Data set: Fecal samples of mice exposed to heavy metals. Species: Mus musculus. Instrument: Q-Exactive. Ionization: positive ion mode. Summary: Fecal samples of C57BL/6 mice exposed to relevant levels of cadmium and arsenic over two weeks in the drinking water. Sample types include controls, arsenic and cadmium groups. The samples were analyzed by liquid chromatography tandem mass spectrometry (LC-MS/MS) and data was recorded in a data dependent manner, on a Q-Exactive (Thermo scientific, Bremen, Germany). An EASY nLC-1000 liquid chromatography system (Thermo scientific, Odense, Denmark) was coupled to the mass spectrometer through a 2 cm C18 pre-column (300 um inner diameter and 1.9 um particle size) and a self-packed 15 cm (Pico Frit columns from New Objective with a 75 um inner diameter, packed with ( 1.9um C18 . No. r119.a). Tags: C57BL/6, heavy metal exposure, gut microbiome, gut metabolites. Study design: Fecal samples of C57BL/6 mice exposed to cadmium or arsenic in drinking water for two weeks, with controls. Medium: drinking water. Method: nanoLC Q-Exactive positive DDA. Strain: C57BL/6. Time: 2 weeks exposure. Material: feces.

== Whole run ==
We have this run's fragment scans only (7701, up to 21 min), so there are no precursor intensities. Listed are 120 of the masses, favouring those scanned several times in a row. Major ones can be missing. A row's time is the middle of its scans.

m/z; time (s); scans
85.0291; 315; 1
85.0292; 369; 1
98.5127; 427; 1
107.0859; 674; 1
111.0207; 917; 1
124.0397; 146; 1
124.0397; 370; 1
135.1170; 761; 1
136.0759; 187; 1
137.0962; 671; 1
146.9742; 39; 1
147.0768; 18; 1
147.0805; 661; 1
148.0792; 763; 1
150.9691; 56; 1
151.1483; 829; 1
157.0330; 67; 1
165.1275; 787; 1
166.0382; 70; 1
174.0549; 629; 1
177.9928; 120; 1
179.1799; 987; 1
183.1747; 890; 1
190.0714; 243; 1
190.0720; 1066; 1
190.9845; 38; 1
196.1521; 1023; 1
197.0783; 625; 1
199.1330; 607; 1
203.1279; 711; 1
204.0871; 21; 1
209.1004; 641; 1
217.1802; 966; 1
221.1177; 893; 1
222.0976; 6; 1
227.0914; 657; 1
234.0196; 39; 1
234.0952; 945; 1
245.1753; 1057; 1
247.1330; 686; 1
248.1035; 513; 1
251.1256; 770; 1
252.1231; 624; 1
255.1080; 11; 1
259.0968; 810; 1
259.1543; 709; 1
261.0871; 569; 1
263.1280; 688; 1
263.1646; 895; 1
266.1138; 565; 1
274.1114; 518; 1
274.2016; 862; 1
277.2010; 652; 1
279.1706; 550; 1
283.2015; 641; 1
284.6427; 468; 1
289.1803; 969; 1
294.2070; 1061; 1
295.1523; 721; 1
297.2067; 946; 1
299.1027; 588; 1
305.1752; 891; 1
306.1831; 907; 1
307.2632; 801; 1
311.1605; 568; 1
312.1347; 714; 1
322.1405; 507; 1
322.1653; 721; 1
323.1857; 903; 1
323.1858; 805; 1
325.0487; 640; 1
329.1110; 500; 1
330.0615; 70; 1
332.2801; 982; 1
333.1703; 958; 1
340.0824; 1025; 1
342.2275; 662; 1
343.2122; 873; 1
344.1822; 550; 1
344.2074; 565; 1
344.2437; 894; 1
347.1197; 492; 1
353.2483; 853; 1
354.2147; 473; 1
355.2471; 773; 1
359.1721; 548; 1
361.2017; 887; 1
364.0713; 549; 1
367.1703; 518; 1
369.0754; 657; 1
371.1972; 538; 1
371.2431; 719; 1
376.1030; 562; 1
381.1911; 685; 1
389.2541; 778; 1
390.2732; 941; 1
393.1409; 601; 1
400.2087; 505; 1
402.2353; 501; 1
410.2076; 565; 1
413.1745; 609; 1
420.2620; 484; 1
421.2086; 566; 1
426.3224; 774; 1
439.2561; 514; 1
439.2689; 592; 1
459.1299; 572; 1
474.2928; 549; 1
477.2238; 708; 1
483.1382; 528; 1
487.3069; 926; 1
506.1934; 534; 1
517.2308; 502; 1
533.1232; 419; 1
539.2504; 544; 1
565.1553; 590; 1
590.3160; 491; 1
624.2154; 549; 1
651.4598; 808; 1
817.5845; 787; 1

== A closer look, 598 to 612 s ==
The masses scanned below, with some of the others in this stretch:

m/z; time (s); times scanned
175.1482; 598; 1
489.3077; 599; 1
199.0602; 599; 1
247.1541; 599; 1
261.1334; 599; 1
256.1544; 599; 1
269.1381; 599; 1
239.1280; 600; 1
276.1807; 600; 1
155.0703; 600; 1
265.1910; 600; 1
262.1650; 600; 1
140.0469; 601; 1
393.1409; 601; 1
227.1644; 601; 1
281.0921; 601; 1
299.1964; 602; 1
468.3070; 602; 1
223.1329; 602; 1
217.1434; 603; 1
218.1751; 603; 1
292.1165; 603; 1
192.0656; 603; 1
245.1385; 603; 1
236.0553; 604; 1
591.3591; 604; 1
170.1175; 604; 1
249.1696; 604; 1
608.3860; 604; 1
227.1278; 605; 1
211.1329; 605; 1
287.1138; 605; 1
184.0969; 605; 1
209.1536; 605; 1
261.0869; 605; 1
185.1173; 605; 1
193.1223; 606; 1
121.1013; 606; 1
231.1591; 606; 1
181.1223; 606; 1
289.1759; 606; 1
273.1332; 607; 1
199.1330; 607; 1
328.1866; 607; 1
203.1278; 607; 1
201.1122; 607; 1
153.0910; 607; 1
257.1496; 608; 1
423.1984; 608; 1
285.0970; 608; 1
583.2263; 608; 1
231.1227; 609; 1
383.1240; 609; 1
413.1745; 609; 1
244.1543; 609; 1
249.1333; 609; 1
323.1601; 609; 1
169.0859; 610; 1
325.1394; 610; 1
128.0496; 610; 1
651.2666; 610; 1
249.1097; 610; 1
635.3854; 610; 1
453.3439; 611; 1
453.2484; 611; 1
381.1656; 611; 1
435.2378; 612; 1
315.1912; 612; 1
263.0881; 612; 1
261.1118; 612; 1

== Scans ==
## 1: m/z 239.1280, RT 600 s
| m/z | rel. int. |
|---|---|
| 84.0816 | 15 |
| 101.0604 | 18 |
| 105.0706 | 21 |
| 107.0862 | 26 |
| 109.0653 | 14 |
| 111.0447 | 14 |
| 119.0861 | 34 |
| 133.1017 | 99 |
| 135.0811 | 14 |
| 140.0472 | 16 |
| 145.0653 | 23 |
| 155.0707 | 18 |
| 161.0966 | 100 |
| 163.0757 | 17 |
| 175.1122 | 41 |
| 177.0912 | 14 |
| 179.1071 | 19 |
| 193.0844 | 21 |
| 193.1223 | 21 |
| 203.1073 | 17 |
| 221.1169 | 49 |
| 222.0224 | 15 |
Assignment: Losses from the precursor: H2O to 221.1169, CH2O2 to 193.1223, CH2O2 + H2O to 175.1122, C5H8O4 to 107.0862. Low-mass fragments fit 133.1017 C10H13+, 119.0861 C9H11+, 111.0447 C6H7O2+, 109.0653 C7H9O+, 107.0862 C8H11+, 105.0706 C8H9+, 101.0604 C5H9O2+, 84.0816 C5H10N+.

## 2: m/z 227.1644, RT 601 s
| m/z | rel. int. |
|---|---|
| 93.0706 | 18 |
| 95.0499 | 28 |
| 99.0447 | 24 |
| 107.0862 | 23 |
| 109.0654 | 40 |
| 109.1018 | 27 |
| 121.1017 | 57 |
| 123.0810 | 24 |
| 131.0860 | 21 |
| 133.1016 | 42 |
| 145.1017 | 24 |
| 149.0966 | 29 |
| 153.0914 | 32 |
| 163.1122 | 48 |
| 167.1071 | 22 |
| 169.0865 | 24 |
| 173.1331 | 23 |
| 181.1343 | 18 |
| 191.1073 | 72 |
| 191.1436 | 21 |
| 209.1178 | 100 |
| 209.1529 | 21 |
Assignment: Losses from the precursor: 2 H2O to 191.1436, 3 H2O to 173.1331. Low-mass fragments fit 121.1017 C9H13+, 109.1018 C8H13+, 109.0654 C7H9O+, 107.0862 C8H11+, 99.0447 C5H7O2+, 95.0499 C6H7O+, 93.0706 C7H9+.

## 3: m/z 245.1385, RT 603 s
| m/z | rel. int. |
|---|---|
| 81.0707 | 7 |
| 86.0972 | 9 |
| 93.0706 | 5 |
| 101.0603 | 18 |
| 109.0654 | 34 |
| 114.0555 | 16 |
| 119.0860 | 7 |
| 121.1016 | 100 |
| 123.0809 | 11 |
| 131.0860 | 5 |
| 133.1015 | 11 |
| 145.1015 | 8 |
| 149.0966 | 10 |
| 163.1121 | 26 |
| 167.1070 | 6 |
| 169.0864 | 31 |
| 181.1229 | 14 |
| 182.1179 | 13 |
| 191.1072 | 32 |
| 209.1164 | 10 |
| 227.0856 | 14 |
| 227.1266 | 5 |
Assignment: C12H21O5+; most likely C12H20O5 as [M+H]+. No structure assigned.
Peak formulas, by exact mass:
- 81.0707: C6H9+
- 93.0706: C7H9+
- 101.0603: C5H9O2+
- 109.0654: C7H9O+
- 119.0860: C9H11+
- 121.1016: C9H13+
- 123.0809: C8H11O+
- 131.0860: C10H11+
- 133.1015: C10H13+
- 145.1015: C11H13+
- 149.0966: C10H13O+
- 163.1121: C11H15O+
- 167.1070: C10H15O2+ (loss of C2H6O3)
- 169.0864: C9H13O3+ (loss of C3H8O2)
- 181.1229: C11H17O2+ (loss of CH2O2 + H2O)
- 191.1072: C12H15O2+ (loss of 3 H2O)

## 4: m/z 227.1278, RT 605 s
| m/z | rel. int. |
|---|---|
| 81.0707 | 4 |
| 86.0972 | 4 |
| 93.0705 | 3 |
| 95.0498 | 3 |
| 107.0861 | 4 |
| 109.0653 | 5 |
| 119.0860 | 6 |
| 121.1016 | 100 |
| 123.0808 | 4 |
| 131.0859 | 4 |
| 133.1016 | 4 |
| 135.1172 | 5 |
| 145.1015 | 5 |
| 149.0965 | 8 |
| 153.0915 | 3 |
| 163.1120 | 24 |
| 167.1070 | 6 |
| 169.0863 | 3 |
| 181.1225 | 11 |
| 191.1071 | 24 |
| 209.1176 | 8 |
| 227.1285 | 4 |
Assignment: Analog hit: 2-Methyl-3-methoxy-4-phenylbutyric acid | COC(Cc1ccccc1)C(C)C(=O)O | [M+H]+ | delta +18.0106 | +H2O. That gives C12H19O4+. Treat the relationship as a lead only.
Peak formulas, by exact mass:
- 81.0707: C6H9+
- 93.0705: C7H9+
- 107.0861: C8H11+
- 109.0653: C7H9O+
- 119.0860: C9H11+
- 121.1016: C9H13+
- 123.0808: C8H11O+
- 131.0859: C10H11+
- 135.1172: C10H15+ (loss of C2H4O4)
- 145.1015: C11H13+
- 149.0965: C10H13O+ (loss of C2H6O3)
- 163.1120: C11H15O+ (loss of CH2O2 + H2O)
- 167.1070: C10H15O2+ (loss of C2H4O2)
- 181.1225: C11H17O2+ (loss of CH2O2)
- 191.1071: C12H15O2+ (loss of 2 H2O)
- 209.1176: C12H17O3+ (loss of H2O)
- 227.1285: C12H19O4+ precursor

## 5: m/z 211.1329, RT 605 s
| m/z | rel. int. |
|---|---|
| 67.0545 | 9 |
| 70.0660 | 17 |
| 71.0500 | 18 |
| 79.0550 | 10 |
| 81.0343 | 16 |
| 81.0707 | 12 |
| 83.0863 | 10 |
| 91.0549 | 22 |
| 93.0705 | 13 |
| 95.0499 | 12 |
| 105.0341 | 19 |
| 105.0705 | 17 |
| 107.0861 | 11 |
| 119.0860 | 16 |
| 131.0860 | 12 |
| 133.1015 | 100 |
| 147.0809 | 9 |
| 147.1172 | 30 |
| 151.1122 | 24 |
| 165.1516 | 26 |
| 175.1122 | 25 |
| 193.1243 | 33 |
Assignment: Losses from the precursor: 2 H2O to 175.1122, C2H4O2 to 151.1122, CH2O2 + H2O to 147.1172. Low-mass fragments fit 147.1172 C11H15+, 133.1015 C10H13+, 119.0860 C9H11+, 107.0861 C8H11+, 105.0705 C8H9+, 95.0499 C6H7O+, 93.0705 C7H9+, 91.0549 C7H7+, 83.0863 C6H11+, 81.0707 C6H9+, 81.0343 C5H5O+, 79.0550 C6H7+, 71.0500 C4H7O+, 67.0545 C5H7+. Commonly read as 91.0549 (benzyl or tropylium), though other structures fit.

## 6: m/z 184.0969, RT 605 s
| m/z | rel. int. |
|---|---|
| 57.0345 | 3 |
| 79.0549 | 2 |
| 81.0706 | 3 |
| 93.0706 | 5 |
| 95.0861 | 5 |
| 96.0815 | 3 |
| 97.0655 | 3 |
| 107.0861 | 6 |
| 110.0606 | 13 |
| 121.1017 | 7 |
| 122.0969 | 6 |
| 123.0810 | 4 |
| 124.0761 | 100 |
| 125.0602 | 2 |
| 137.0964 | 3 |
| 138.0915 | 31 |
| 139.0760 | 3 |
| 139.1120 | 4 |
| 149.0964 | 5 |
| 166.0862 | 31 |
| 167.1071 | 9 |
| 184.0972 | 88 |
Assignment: C9H14NO3+; most likely C9H13NO3 as [M+H]+. No structure assigned.
Structure candidates for C9H13NO3 [M+H]+, most likely first:
- CC1(C)OC(=O)C2C(=O)NCCC21 7%
- O=C(O)CC12CCCN1C(=O)CC2 (in silico) 4%
- something else 89%
Peak formulas, by exact mass:
- 93.0706: C7H9+ (loss of C2H5NO3)
- 95.0861: C7H11+ (loss of C2H3NO3)
- 107.0861: C8H11+ (loss of CH3NO3)
- 110.0606: C6H8NO+ (loss of C3H6O2)
- 122.0969: C8H12N+ (loss of CH2O3)
- 123.0810: C8H11O+ (loss of CH3NO2)
- 124.0761: C7H10NO+ (loss of C2H4O2)
- 138.0915: C8H12NO+ (loss of CH2O2)
- 166.0862: C9H12NO2+ (loss of H2O)
- 184.0972: C9H14NO3+ precursor

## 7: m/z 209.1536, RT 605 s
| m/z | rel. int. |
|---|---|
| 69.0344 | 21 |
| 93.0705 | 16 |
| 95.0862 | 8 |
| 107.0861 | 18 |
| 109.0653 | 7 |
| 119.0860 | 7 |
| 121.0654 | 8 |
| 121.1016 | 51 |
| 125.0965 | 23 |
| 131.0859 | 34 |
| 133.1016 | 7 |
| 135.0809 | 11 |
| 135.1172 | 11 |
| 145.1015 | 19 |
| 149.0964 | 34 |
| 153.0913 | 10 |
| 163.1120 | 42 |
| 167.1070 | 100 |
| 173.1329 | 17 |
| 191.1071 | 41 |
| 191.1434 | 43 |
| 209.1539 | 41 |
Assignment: Composition C13H21O2+; not identified further.
Peak formulas, by exact mass:
- 69.0344: C4H5O+
- 93.0705: C7H9+
- 95.0862: C7H11+
- 107.0861: C8H11+
- 109.0653: C7H9O+
- 119.0860: C9H11+ (loss of C4H10O2)
- 121.0654: C8H9O+ (loss of C5H12O)
- 121.1016: C9H13+ (loss of C4H8O2)
- 125.0965: C8H13O+ (loss of C5H8O)
- 131.0859: C10H11+
- 133.1016: C10H13+ (loss of C3H8O2)
- 135.0809: C9H11O+ (loss of C4H10O)
- 135.1172: C10H15+ (loss of C3H6O2)
- 145.1015: C11H13+
- 149.0964: C10H13O+ (loss of C3H8O)
- 153.0913: C9H13O2+ (loss of C4H8)
- 163.1120: C11H15O+ (loss of C2H6O)
- 167.1070: C10H15O2+ (loss of C3H6)
- 173.1329: C13H17+ (loss of 2 H2O)
- 191.1434: C13H19O+ (loss of H2O)
- 209.1539: C13H21O2+ precursor

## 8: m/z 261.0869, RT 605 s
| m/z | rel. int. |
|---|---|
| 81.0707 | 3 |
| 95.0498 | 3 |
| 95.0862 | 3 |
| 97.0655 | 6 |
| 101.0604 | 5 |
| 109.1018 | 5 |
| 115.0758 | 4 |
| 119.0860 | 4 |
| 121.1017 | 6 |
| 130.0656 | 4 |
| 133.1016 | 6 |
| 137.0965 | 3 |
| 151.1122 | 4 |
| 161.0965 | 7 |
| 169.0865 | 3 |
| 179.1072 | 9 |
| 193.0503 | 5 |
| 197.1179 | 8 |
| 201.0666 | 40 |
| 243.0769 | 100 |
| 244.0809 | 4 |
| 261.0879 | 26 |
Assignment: C13H13N2O4+; most likely C13H12N2O4 as [M+H]+. No structure assigned.
Peak formulas, by exact mass:
- 97.0655: C6H9O+
- 101.0604: C5H9O2+
- 119.0860: C9H11+
- 130.0656: C9H8N+
- 133.1016: C10H13+
- 161.0965: C11H13O+ (loss of C2N2O3)
- 193.0503: C10H9O4+ (loss of C3H4N2)
- 201.0666: C11H9N2O2+ (loss of C2H4O2)
- 243.0769: C13H11N2O3+ (loss of H2O)
- 261.0879: C13H13N2O4+ precursor

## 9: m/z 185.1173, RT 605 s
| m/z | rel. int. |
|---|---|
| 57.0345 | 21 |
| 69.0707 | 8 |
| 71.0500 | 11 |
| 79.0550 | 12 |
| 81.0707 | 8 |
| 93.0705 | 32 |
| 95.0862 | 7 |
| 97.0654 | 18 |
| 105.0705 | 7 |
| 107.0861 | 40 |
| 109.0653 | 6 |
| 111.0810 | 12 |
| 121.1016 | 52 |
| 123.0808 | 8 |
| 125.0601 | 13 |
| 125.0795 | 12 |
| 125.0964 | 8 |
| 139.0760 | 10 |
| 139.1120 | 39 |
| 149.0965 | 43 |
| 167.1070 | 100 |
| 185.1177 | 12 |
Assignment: Level 3: related to the [M+H]+ ion of Loliolide, CC1(C)CC(O)CC2(C)OC(=O)C=C12, with -C (-12.0000 Da). So [M+H]+ of C10H16O3. The formula is firmer than the structure.
Peak formulas, by exact mass:
- 69.0707: C5H9+
- 71.0500: C4H7O+
- 79.0550: C6H7+
- 81.0707: C6H9+
- 93.0705: C7H9+ (loss of C3H8O3)
- 95.0862: C7H11+ (loss of C3H6O3)
- 97.0654: C6H9O+ (loss of C4H8O2)
- 105.0705: C8H9+
- 107.0861: C8H11+ (loss of C2H6O3)
- 109.0653: C7H9O+ (loss of C3H8O2)
- 111.0810: C7H11O+ (loss of C3H6O2)
- 121.1016: C9H13+ (loss of CH2O2 + H2O)
- 123.0808: C8H11O+ (loss of C2H6O2)
- 125.0601: C7H9O2+ (loss of C3H8O)
- 125.0964: C8H13O+ (loss of C2H4O2)
- 139.0760: C8H11O2+ (loss of C2H6O)
- 139.1120: C9H15O+ (loss of CH2O2)
- 149.0965: C10H13O+ (loss of 2 H2O)
- 167.1070: C10H15O2+ (loss of H2O)
- 185.1177: C10H17O3+ precursor

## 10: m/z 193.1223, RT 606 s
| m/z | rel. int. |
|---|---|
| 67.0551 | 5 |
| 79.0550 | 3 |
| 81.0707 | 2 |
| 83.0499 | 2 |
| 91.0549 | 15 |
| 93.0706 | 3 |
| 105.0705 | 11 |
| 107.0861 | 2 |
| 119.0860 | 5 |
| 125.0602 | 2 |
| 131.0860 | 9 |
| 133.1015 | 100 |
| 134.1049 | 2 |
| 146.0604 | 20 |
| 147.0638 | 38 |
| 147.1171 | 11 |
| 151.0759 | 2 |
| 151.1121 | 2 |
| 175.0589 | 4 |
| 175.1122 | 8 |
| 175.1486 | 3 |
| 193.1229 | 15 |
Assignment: C12H17O2+; most likely C12H16O2 as [M+H]+. No structure assigned.
Peak formulas, by exact mass:
- 67.0551: C5H7+
- 91.0549: C7H7+
- 105.0705: C8H9+ (loss of C4H8O2)
- 119.0860: C9H11+ (loss of C3H6O2)
- 131.0860: C10H11+ (loss of C2H6O2)
- 133.1015: C10H13+ (loss of C2H4O2)
- 147.1171: C11H15+ (loss of CH2O2)
- 175.1122: C12H15O+ (loss of H2O)
- 193.1229: C12H17O2+ precursor

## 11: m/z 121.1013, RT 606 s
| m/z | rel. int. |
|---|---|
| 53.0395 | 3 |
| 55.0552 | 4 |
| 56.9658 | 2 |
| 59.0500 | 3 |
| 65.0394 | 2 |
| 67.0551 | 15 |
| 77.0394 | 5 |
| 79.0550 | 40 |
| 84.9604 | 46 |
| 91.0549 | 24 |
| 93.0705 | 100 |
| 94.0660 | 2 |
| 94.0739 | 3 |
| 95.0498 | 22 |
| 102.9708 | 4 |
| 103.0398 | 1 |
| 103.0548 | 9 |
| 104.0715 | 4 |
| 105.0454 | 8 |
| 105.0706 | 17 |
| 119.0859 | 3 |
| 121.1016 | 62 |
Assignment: Composition C9H13+; not identified further.
Structure candidates for C9H14O [M+H-H2O]+, most likely first:
- 2-methylocta-3,5,7-trien-2-ol, C=CC=CC=CC(C)(C)O 13%
- nona-3,5,7-trien-2-ol, CC=CC=CC=CC(C)O 9%
- 2,6-dimethylhept-5-en-3-yn-2-ol, CC(C)=CC#CC(C)(C)O 4%
- something else 74%
Peak formulas, by exact mass:
- 55.0552: C4H7+ (loss of C5H6)
- 67.0551: C5H7+ (loss of C4H6)
- 77.0394: C6H5+ (loss of C3H8)
- 79.0550: C6H7+ (loss of C3H6)
- 91.0549: C7H7+ (loss of C2H6)
- 93.0705: C7H9+ (loss of C2H4)
- 105.0706: C8H9+ (loss of CH4)
- 121.1016: C9H13+ precursor

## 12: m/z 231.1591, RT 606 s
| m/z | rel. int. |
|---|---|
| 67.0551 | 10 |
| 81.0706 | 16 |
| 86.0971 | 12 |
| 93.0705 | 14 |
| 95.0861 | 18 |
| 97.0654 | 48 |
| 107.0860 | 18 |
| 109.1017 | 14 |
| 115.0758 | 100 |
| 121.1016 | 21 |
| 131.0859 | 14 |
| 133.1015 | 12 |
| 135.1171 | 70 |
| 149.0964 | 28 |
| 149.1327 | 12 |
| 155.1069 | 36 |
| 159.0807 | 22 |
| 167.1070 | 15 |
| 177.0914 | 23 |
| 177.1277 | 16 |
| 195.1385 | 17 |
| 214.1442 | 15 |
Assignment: Level 4: C12H22O4 | [M+H]+.
Peak formulas, by exact mass:
- 67.0551: C5H7+
- 81.0706: C6H9+
- 93.0705: C7H9+
- 95.0861: C7H11+
- 97.0654: C6H9O+
- 107.0860: C8H11+
- 109.1017: C8H13+
- 115.0758: C6H11O2+
- 121.1016: C9H13+
- 131.0859: C10H11+
- 133.1015: C10H13+
- 135.1171: C10H15+
- 149.0964: C10H13O+
- 149.1327: C11H17+
- 155.1069: C9H15O2+ (loss of C3H8O2)
- 167.1070: C10H15O2+
- 177.1277: C12H17O+ (loss of 3 H2O)
- 195.1385: C12H19O2+ (loss of 2 H2O)

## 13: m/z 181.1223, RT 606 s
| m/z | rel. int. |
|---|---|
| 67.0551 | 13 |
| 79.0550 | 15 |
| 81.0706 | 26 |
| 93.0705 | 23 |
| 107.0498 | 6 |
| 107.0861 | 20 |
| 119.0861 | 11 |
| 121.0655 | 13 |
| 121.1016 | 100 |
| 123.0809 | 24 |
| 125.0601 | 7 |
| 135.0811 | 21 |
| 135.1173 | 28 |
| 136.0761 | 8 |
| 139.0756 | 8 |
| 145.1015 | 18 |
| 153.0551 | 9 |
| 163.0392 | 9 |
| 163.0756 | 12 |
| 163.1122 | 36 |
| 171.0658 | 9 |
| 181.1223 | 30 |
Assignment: C11H17O2+; most likely C11H16O2 as [M+H]+. No structure assigned.
Peak formulas, by exact mass:
- 67.0551: C5H7+
- 79.0550: C6H7+
- 81.0706: C6H9+
- 93.0705: C7H9+ (loss of C4H8O2)
- 107.0498: C7H7O+ (loss of C4H10O)
- 107.0861: C8H11+ (loss of C3H6O2)
- 119.0861: C9H11+ (loss of C2H6O2)
- 121.0655: C8H9O+ (loss of C3H8O)
- 121.1016: C9H13+ (loss of C2H4O2)
- 123.0809: C8H11O+ (loss of C3H6O)
- 125.0601: C7H9O2+ (loss of C4H8)
- 135.0811: C9H11O+ (loss of C2H6O)
- 135.1173: C10H15+ (loss of CH2O2)
- 139.0756: C8H11O2+ (loss of C3H6)
- 145.1015: C11H13+ (loss of 2 H2O)
- 163.1122: C11H15O+ (loss of H2O)
- 181.1223: C11H17O2+ precursor

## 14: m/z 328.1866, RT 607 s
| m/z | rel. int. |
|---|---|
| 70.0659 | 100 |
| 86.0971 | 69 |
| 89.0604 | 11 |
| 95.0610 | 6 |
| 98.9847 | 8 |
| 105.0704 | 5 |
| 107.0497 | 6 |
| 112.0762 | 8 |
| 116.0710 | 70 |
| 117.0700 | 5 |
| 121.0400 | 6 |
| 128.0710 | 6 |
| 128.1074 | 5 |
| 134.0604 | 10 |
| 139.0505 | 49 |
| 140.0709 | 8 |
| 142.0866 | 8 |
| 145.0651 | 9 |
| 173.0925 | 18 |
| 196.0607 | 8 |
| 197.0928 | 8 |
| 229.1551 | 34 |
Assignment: C15H26N3O5+; most likely C15H25N3O5 as [M+H]+. No structure assigned.
Peak formulas, by exact mass:
- 70.0659: C4H8N+
- 86.0971: C5H12N+
- 89.0604: C4H9O2+
- 95.0610: C5H7N2+
- 105.0704: C8H9+
- 107.0497: C7H7O+
- 112.0762: C6H10NO+
- 116.0710: C5H10NO2+
- 117.0700: C9H9+
- 121.0400: C6H5N2O+
- 128.0710: C6H10NO2+
- 128.1074: C7H14NO+
- 134.0604: C8H8NO+
- 139.0505: C6H7N2O2+
- 140.0709: C7H10NO2+
- 142.0866: C7H12NO2+
- 145.0651: C10H9O+
- 173.0925: C7H13N2O3+
- 196.0607: C9H10NO4+
- 197.0928: C9H13N2O3+
- 229.1551: C11H21N2O3+ (loss of C4H5NO2)

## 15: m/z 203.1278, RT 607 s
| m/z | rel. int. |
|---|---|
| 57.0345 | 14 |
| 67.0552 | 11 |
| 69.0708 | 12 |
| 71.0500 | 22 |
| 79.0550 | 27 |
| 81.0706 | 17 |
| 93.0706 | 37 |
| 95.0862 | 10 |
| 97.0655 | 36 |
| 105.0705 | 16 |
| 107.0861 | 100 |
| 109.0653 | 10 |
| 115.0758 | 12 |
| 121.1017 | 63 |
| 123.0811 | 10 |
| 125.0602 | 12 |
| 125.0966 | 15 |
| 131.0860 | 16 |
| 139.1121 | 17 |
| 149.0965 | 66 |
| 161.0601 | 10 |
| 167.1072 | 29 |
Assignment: C10H19O4+; most likely C10H18O4 as [M+H]+. No structure assigned.
Peak formulas, by exact mass:
- 57.0345: C3H5O+
- 67.0552: C5H7+
- 69.0708: C5H9+
- 71.0500: C4H7O+
- 79.0550: C6H7+
- 81.0706: C6H9+
- 93.0706: C7H9+
- 95.0862: C7H11+
- 97.0655: C6H9O+
- 105.0705: C8H9+
- 107.0861: C8H11+
- 109.0653: C7H9O+
- 115.0758: C6H11O2+ (loss of C4H8O2)
- 121.1017: C9H13+
- 123.0811: C8H11O+
- 125.0602: C7H9O2+
- 125.0966: C8H13O+ (loss of C2H6O3)
- 131.0860: C10H11+
- 139.1121: C9H15O+ (loss of CH2O2 + H2O)
- 149.0965: C10H13O+ (loss of 3 H2O)
- 167.1072: C10H15O2+ (loss of 2 H2O)

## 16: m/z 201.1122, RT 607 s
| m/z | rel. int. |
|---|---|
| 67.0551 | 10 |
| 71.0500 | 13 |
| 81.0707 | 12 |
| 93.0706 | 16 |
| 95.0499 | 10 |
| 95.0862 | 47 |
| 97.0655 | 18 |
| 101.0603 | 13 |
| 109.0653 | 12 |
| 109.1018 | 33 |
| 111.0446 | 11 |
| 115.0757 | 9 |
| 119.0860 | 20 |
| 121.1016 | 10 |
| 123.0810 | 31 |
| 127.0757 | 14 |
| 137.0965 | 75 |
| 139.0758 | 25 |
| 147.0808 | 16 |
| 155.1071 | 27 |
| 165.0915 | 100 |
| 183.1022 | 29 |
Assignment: Composition C10H17O4+; not identified further.
Peak formulas, by exact mass:
- 67.0551: C5H7+
- 71.0500: C4H7O+
- 81.0707: C6H9+
- 93.0706: C7H9+
- 95.0499: C6H7O+
- 95.0862: C7H11+
- 97.0655: C6H9O+
- 101.0603: C5H9O2+
- 109.0653: C7H9O+ (loss of C3H8O3)
- 109.1018: C8H13+ (loss of C2H4O4)
- 111.0446: C6H7O2+ (loss of C4H10O2)
- 115.0757: C6H11O2+ (loss of C4H6O2)
- 119.0860: C9H11+
- 121.1016: C9H13+ (loss of CH4O4)
- 123.0810: C8H11O+ (loss of C2H6O3)
- 127.0757: C7H11O2+ (loss of C3H6O2)
- 137.0965: C9H13O+ (loss of CH2O2 + H2O)
- 139.0758: C8H11O2+ (loss of C2H6O2)
- 147.0808: C10H11O+ (loss of 3 H2O)
- 155.1071: C9H15O2+ (loss of CH2O2)
- 165.0915: C10H13O2+ (loss of 2 H2O)
- 183.1022: C10H15O3+ (loss of H2O)

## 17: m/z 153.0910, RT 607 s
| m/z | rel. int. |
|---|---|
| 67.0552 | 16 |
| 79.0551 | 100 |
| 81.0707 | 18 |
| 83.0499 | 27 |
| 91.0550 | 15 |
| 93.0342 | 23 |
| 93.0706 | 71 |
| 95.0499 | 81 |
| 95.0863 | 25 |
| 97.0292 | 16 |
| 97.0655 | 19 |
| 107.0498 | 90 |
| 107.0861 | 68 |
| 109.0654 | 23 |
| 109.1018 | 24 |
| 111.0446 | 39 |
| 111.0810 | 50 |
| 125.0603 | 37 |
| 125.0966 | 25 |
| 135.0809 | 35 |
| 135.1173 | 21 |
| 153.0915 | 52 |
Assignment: Composition C9H13O2+; not identified further.
Peak formulas, by exact mass:
- 67.0552: C5H7+ (loss of C4H6O2)
- 79.0551: C6H7+ (loss of C3H6O2)
- 81.0707: C6H9+ (loss of C3H4O2)
- 83.0499: C5H7O+ (loss of C4H6O)
- 91.0550: C7H7+ (loss of C2H6O2)
- 93.0342: C6H5O+ (loss of C3H8O)
- 93.0706: C7H9+ (loss of C2H4O2)
- 95.0499: C6H7O+ (loss of C3H6O)
- 95.0863: C7H11+ (loss of C2H2O2)
- 97.0292: C5H5O2+ (loss of C4H8)
- 97.0655: C6H9O+ (loss of C3H4O)
- 107.0498: C7H7O+ (loss of C2H6O)
- 107.0861: C8H11+ (loss of CH2O2)
- 109.0654: C7H9O+ (loss of C2H4O)
- 109.1018: C8H13+ (loss of CO2)
- 111.0446: C6H7O2+ (loss of C3H6)
- 111.0810: C7H11O+ (loss of C2H2O)
- 125.0603: C7H9O2+ (loss of C2H4)
- 125.0966: C8H13O+ (loss of CO)
- 135.0809: C9H11O+ (loss of H2O)
- 153.0915: C9H13O2+ precursor

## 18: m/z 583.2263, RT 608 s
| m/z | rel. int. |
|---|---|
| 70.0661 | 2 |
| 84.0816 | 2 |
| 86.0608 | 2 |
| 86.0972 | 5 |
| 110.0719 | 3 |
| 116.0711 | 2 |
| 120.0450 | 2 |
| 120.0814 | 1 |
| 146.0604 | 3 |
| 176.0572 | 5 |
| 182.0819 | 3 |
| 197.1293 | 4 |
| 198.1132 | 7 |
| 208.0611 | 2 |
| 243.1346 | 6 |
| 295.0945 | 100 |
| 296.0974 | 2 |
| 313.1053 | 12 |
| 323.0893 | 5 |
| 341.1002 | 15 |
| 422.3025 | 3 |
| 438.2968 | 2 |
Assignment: C26H31N8O8+; most likely C26H30N8O8 as [M+H]+. No structure assigned.
Peak formulas, by exact mass:
- 86.0972: C5H12N+
- 176.0572: C7H6N5O+
- 198.1132: C10H16NO3+
- 243.1346: C11H19N2O4+

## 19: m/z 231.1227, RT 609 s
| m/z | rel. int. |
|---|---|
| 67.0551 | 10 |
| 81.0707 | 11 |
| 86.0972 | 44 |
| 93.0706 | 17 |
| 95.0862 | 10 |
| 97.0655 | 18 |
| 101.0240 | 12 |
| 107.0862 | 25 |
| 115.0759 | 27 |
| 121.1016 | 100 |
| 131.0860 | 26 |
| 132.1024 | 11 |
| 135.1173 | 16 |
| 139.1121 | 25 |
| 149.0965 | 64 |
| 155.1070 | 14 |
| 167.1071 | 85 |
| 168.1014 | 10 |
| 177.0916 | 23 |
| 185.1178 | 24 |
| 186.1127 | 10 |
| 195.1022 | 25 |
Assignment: Losses from the precursor: 2 H2O to 195.1022, CH2O2 to 185.1178, 3 H2O to 177.0916, CH2O2 + H2O to 167.1071. Low-mass fragments fit 121.1016 C9H13+, 107.0862 C8H11+, 101.0240 C4H5O3+, 97.0655 C6H9O+, 95.0862 C7H11+, 93.0706 C7H9+, 86.0972 C5H12N+, 81.0707 C6H9+, 67.0551 C5H7+. Commonly read as 86.0972 (leucine or isoleucine immonium), though other structures fit.

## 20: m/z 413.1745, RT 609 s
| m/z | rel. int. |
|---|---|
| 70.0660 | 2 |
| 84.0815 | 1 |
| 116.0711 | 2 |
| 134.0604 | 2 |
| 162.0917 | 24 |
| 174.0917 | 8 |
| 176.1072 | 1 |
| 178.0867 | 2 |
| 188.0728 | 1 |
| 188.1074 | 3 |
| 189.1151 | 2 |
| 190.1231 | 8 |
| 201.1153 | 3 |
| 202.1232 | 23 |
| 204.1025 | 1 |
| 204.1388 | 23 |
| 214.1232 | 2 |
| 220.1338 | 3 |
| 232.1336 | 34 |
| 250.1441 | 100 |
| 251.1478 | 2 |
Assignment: Ranked ion formulas (unconfirmed): C19H29N2O6S+ 0.33; C22H26ClN4O2+ 0.13.

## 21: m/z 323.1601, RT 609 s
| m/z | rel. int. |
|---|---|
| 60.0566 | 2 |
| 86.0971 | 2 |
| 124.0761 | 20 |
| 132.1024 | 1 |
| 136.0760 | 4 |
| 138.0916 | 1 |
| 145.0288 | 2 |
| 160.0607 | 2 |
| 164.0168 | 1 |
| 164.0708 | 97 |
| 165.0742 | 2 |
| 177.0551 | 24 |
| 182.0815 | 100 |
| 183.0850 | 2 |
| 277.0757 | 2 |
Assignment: Tentative composition C16H23N2O5+.
Peak formulas, by exact mass:
- 124.0761: C7H10NO+
- 136.0760: C8H10NO+
- 164.0708: C9H10NO2+
- 177.0551: C10H9O3+
- 182.0815: C9H12NO3+

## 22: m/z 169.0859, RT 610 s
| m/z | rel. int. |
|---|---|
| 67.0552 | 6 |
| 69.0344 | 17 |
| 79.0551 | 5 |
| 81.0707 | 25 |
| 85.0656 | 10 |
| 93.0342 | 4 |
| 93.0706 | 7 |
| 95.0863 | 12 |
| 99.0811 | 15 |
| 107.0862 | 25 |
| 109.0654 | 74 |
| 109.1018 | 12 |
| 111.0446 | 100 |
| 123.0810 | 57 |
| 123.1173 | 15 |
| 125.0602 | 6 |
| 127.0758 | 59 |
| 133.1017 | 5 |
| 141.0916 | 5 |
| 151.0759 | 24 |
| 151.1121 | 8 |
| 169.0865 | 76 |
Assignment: Composition C9H13O3+; not identified further.
Peak formulas, by exact mass:
- 67.0552: C5H7+
- 69.0344: C4H5O+
- 79.0551: C6H7+ (loss of C3H6O3)
- 81.0707: C6H9+ (loss of C3H4O3)
- 85.0656: C5H9O+ (loss of C4H4O2)
- 93.0342: C6H5O+ (loss of C3H8O2)
- 93.0706: C7H9+ (loss of C2H4O3)
- 95.0863: C7H11+ (loss of C2H2O3)
- 99.0811: C6H11O+ (loss of C3H2O2)
- 107.0862: C8H11+ (loss of CH2O3)
- 109.0654: C7H9O+ (loss of C2H4O2)
- 111.0446: C6H7O2+ (loss of C3H6O)
- 123.0810: C8H11O+ (loss of CH2O2)
- 125.0602: C7H9O2+ (loss of C2H4O)
- 127.0758: C7H11O2+ (loss of C2H2O)
- 141.0916: C8H13O2+ (loss of CO)
- 151.0759: C9H11O2+ (loss of H2O)
- 169.0865: C9H13O3+ precursor

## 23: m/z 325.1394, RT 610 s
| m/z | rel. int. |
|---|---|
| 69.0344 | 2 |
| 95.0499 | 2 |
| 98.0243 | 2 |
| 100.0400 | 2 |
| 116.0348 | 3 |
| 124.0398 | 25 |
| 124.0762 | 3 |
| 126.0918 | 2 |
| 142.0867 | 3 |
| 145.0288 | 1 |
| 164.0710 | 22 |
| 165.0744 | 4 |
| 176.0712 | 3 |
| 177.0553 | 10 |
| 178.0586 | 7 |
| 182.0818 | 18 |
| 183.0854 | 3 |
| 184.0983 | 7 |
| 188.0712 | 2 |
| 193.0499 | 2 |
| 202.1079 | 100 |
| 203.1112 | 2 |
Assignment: C15H21N2O6+; most likely C15H20N2O6 as [M+H]+. No structure assigned. This scan alone may not settle the call.
Peak formulas, by exact mass:
- 124.0398: C6H6NO2+
- 164.0710: C9H10NO2+
- 177.0553: C10H9O3+
- 182.0818: C9H12NO3+
- 184.0983: C9H14NO3+
- 202.1079: C9H16NO4+

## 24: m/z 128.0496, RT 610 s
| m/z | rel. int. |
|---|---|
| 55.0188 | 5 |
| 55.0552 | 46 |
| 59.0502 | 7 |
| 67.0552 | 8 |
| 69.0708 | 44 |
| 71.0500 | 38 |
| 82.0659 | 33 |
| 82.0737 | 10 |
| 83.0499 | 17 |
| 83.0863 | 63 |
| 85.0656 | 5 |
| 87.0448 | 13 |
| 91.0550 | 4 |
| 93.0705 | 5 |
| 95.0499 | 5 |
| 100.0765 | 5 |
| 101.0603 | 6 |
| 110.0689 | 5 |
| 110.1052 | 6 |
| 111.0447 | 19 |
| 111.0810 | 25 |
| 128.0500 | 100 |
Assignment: Tentative composition C9H6N+. Another ion of the same compound would help confirm this. Some main peaks are unassigned, so the spectrum may be mixed.

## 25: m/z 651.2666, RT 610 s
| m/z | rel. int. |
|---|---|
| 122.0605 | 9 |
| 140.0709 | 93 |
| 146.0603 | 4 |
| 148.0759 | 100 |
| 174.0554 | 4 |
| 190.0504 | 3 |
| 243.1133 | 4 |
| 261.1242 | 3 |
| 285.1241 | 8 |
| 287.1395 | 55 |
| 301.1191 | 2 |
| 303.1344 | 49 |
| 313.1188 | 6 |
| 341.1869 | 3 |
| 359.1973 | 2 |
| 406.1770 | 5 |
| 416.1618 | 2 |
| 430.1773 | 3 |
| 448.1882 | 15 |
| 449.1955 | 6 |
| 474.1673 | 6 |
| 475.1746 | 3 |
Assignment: C33H39N4O10+; most likely C33H38N4O10 as [M+H]+. No structure assigned.
Peak formulas, by exact mass:
- 122.0605: C7H8NO+
- 140.0709: C7H10NO2+
- 146.0603: C9H8NO+
- 148.0759: C9H10NO+
- 174.0554: C10H8NO2+
- 285.1241: C16H17N2O3+
- 287.1395: C16H19N2O3+
- 303.1344: C16H19N2O4+
- 313.1188: C17H17N2O4+
- 406.1770: C23H24N3O4+
- 448.1882: C25H26N3O5+
- 449.1955: C22H29N2O8+
- 474.1673: C26H24N3O6+

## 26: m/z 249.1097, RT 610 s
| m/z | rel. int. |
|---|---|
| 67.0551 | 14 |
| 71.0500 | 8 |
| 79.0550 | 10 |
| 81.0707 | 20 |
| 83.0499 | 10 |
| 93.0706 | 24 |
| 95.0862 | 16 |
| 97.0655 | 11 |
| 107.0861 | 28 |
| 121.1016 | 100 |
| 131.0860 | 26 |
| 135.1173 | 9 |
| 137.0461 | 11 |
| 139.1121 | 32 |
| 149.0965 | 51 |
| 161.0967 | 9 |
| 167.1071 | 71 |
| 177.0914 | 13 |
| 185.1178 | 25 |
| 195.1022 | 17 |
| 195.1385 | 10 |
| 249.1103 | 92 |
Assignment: Tentative composition C12H18NaO4+. Another ion of the same compound would help confirm this.
Peak formulas, by exact mass:
- 67.0551: C5H7+
- 71.0500: C4H7O+
- 79.0550: C6H7+
- 81.0707: C6H9+
- 83.0499: C5H7O+
- 93.0706: C7H9+
- 95.0862: C7H11+
- 97.0655: C6H9O+
- 107.0861: C8H11+
- 121.1016: C9H13+
- 131.0860: C10H11+
- 135.1173: C10H15+
- 139.1121: C9H15O+
- 149.0965: C10H13O+
- 161.0967: C11H13O+
- 167.1071: C10H15O2+ (loss of C2H3NaO2)
- 177.0914: C11H13O2+
- 185.1178: C10H17O3+ (loss of C2HNaO)
- 195.1022: C11H15O3+ (loss of CH3NaO)
- 249.1103: C12H18NaO4+ precursor

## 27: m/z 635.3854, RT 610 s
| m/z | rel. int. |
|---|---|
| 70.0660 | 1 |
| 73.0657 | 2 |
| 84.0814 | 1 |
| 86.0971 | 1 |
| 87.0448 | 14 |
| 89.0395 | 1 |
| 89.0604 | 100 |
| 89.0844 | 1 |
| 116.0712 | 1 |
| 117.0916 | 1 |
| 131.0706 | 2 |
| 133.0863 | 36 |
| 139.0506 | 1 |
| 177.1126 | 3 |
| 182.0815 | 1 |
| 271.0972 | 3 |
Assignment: Likely HO-PEG14-OH, OCCOCCOCCOCCOCCOCCOCCOCCOCCOCCOCCOCCOCCOCCO (C28H58O15, [M+H]+). Likely class: Organooxygen compounds.
Structure candidates for C28H58O15 [M+H]+, most likely first:
- HO-PEG14-OH, OCCOCCOCCOCCOCCOCCOCCOCCOCCOCCOCCOCCOCCOCCO 83%
- something else 17%
Peak formulas, by exact mass:
- 87.0448: C4H7O2+
- 89.0604: C4H9O2+ (*CCOCCO)
- 133.0863: C6H13O3+ (*CCOCCOCCO)

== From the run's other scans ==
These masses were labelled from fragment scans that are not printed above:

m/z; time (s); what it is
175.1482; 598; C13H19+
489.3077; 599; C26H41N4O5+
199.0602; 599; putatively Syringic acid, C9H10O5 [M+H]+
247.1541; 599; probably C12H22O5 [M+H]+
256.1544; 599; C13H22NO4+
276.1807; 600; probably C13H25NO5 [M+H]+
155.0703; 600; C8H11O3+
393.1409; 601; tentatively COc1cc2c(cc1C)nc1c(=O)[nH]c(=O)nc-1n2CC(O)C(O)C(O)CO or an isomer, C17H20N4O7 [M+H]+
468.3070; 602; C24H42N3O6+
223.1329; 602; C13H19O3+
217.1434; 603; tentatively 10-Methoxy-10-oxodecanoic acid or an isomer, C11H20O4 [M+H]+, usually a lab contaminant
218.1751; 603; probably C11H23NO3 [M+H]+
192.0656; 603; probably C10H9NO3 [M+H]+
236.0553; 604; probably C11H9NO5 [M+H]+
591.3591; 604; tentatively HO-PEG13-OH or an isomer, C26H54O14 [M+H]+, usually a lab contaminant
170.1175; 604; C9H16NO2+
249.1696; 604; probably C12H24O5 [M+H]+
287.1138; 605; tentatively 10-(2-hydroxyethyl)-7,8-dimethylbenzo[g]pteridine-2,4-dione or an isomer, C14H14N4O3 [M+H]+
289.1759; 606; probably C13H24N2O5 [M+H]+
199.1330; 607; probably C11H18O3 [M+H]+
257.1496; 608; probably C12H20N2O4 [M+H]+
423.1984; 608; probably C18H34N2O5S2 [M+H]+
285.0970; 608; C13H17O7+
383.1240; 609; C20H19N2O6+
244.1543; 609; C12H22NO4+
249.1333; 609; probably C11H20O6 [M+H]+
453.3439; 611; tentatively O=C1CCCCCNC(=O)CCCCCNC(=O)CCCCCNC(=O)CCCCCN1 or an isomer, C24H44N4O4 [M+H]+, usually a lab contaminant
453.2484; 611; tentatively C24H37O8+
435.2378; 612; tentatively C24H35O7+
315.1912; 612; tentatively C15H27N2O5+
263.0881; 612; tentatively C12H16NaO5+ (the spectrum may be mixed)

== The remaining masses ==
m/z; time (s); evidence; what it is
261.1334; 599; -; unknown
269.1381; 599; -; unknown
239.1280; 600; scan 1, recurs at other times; unknown (perhaps background, or a peak's tail)
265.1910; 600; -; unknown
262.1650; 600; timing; probably [M+NH4]+ of the molecule that gives 245.1385 (C12H20O5)
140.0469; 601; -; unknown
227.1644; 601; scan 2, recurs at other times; unknown (perhaps background, or a peak's tail)
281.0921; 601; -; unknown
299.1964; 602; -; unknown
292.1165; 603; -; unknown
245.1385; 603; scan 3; probably C12H20O5 [M+H]+
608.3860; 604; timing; probably [M+NH4]+ of the molecule that gives 591.3591 (tentatively HO-PEG13-OH or an isomer), usually a lab contaminant
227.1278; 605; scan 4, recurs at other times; C12H19O4+ (perhaps background, or a peak's tail)
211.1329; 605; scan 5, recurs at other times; unknown (perhaps background, or a peak's tail)
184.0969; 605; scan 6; probably C9H13NO3 [M+H]+
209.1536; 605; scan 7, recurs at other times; C13H21O2+ (perhaps background, or a peak's tail)
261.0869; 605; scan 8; probably C13H12N2O4 [M+H]+
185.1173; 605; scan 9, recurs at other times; probably C10H16O3 [M+H]+ (perhaps background, or a peak's tail)
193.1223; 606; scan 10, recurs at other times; probably C12H16O2 [M+H]+ (perhaps background, or a peak's tail)
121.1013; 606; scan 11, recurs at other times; C9H13+ (perhaps background, or a peak's tail)
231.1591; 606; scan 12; probably C12H22O4 [M+H]+
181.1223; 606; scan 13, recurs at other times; probably C11H16O2 [M+H]+ (perhaps background, or a peak's tail)
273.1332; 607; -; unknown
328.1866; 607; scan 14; probably C15H25N3O5 [M+H]+
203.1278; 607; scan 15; probably C10H18O4 [M+H]+
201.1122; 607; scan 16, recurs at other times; C10H17O4+ (perhaps background, or a peak's tail)
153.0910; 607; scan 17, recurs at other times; C9H13O2+ (perhaps background, or a peak's tail)
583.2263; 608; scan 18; probably C26H30N8O8 [M+H]+
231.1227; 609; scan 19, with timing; probably [M+H-H2O]+ of the molecule that gives 249.1333 (C11H20O6)
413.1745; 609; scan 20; unknown
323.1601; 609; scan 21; tentatively C16H23N2O5+
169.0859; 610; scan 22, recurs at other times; C9H13O3+ (perhaps background, or a peak's tail)
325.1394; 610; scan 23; probably C15H20N2O6 [M+H]+
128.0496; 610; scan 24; tentatively C9H6N+ (the spectrum may be mixed)
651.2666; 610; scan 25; probably C33H38N4O10 [M+H]+
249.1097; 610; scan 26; tentatively C12H18NaO4+
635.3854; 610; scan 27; likely HO-PEG14-OH, C28H58O15 [M+H]+, usually a lab contaminant
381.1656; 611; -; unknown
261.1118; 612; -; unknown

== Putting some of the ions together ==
- At 603 s, 2 masses probably come from one molecule, C12H20O5: 245.1385 [M+H]+ and 262.1650 [M+NH4]+.
- At 604 s, 2 masses probably come from one molecule, tentatively HO-PEG13-OH or an isomer (C26H54O14), usually a lab contaminant: 591.3591 [M+H]+ and 608.3860 [M+NH4]+.
- At 609 s, 2 masses probably come from one molecule, C11H20O6: 249.1333 [M+H]+ and 231.1227 [M+H-H2O]+.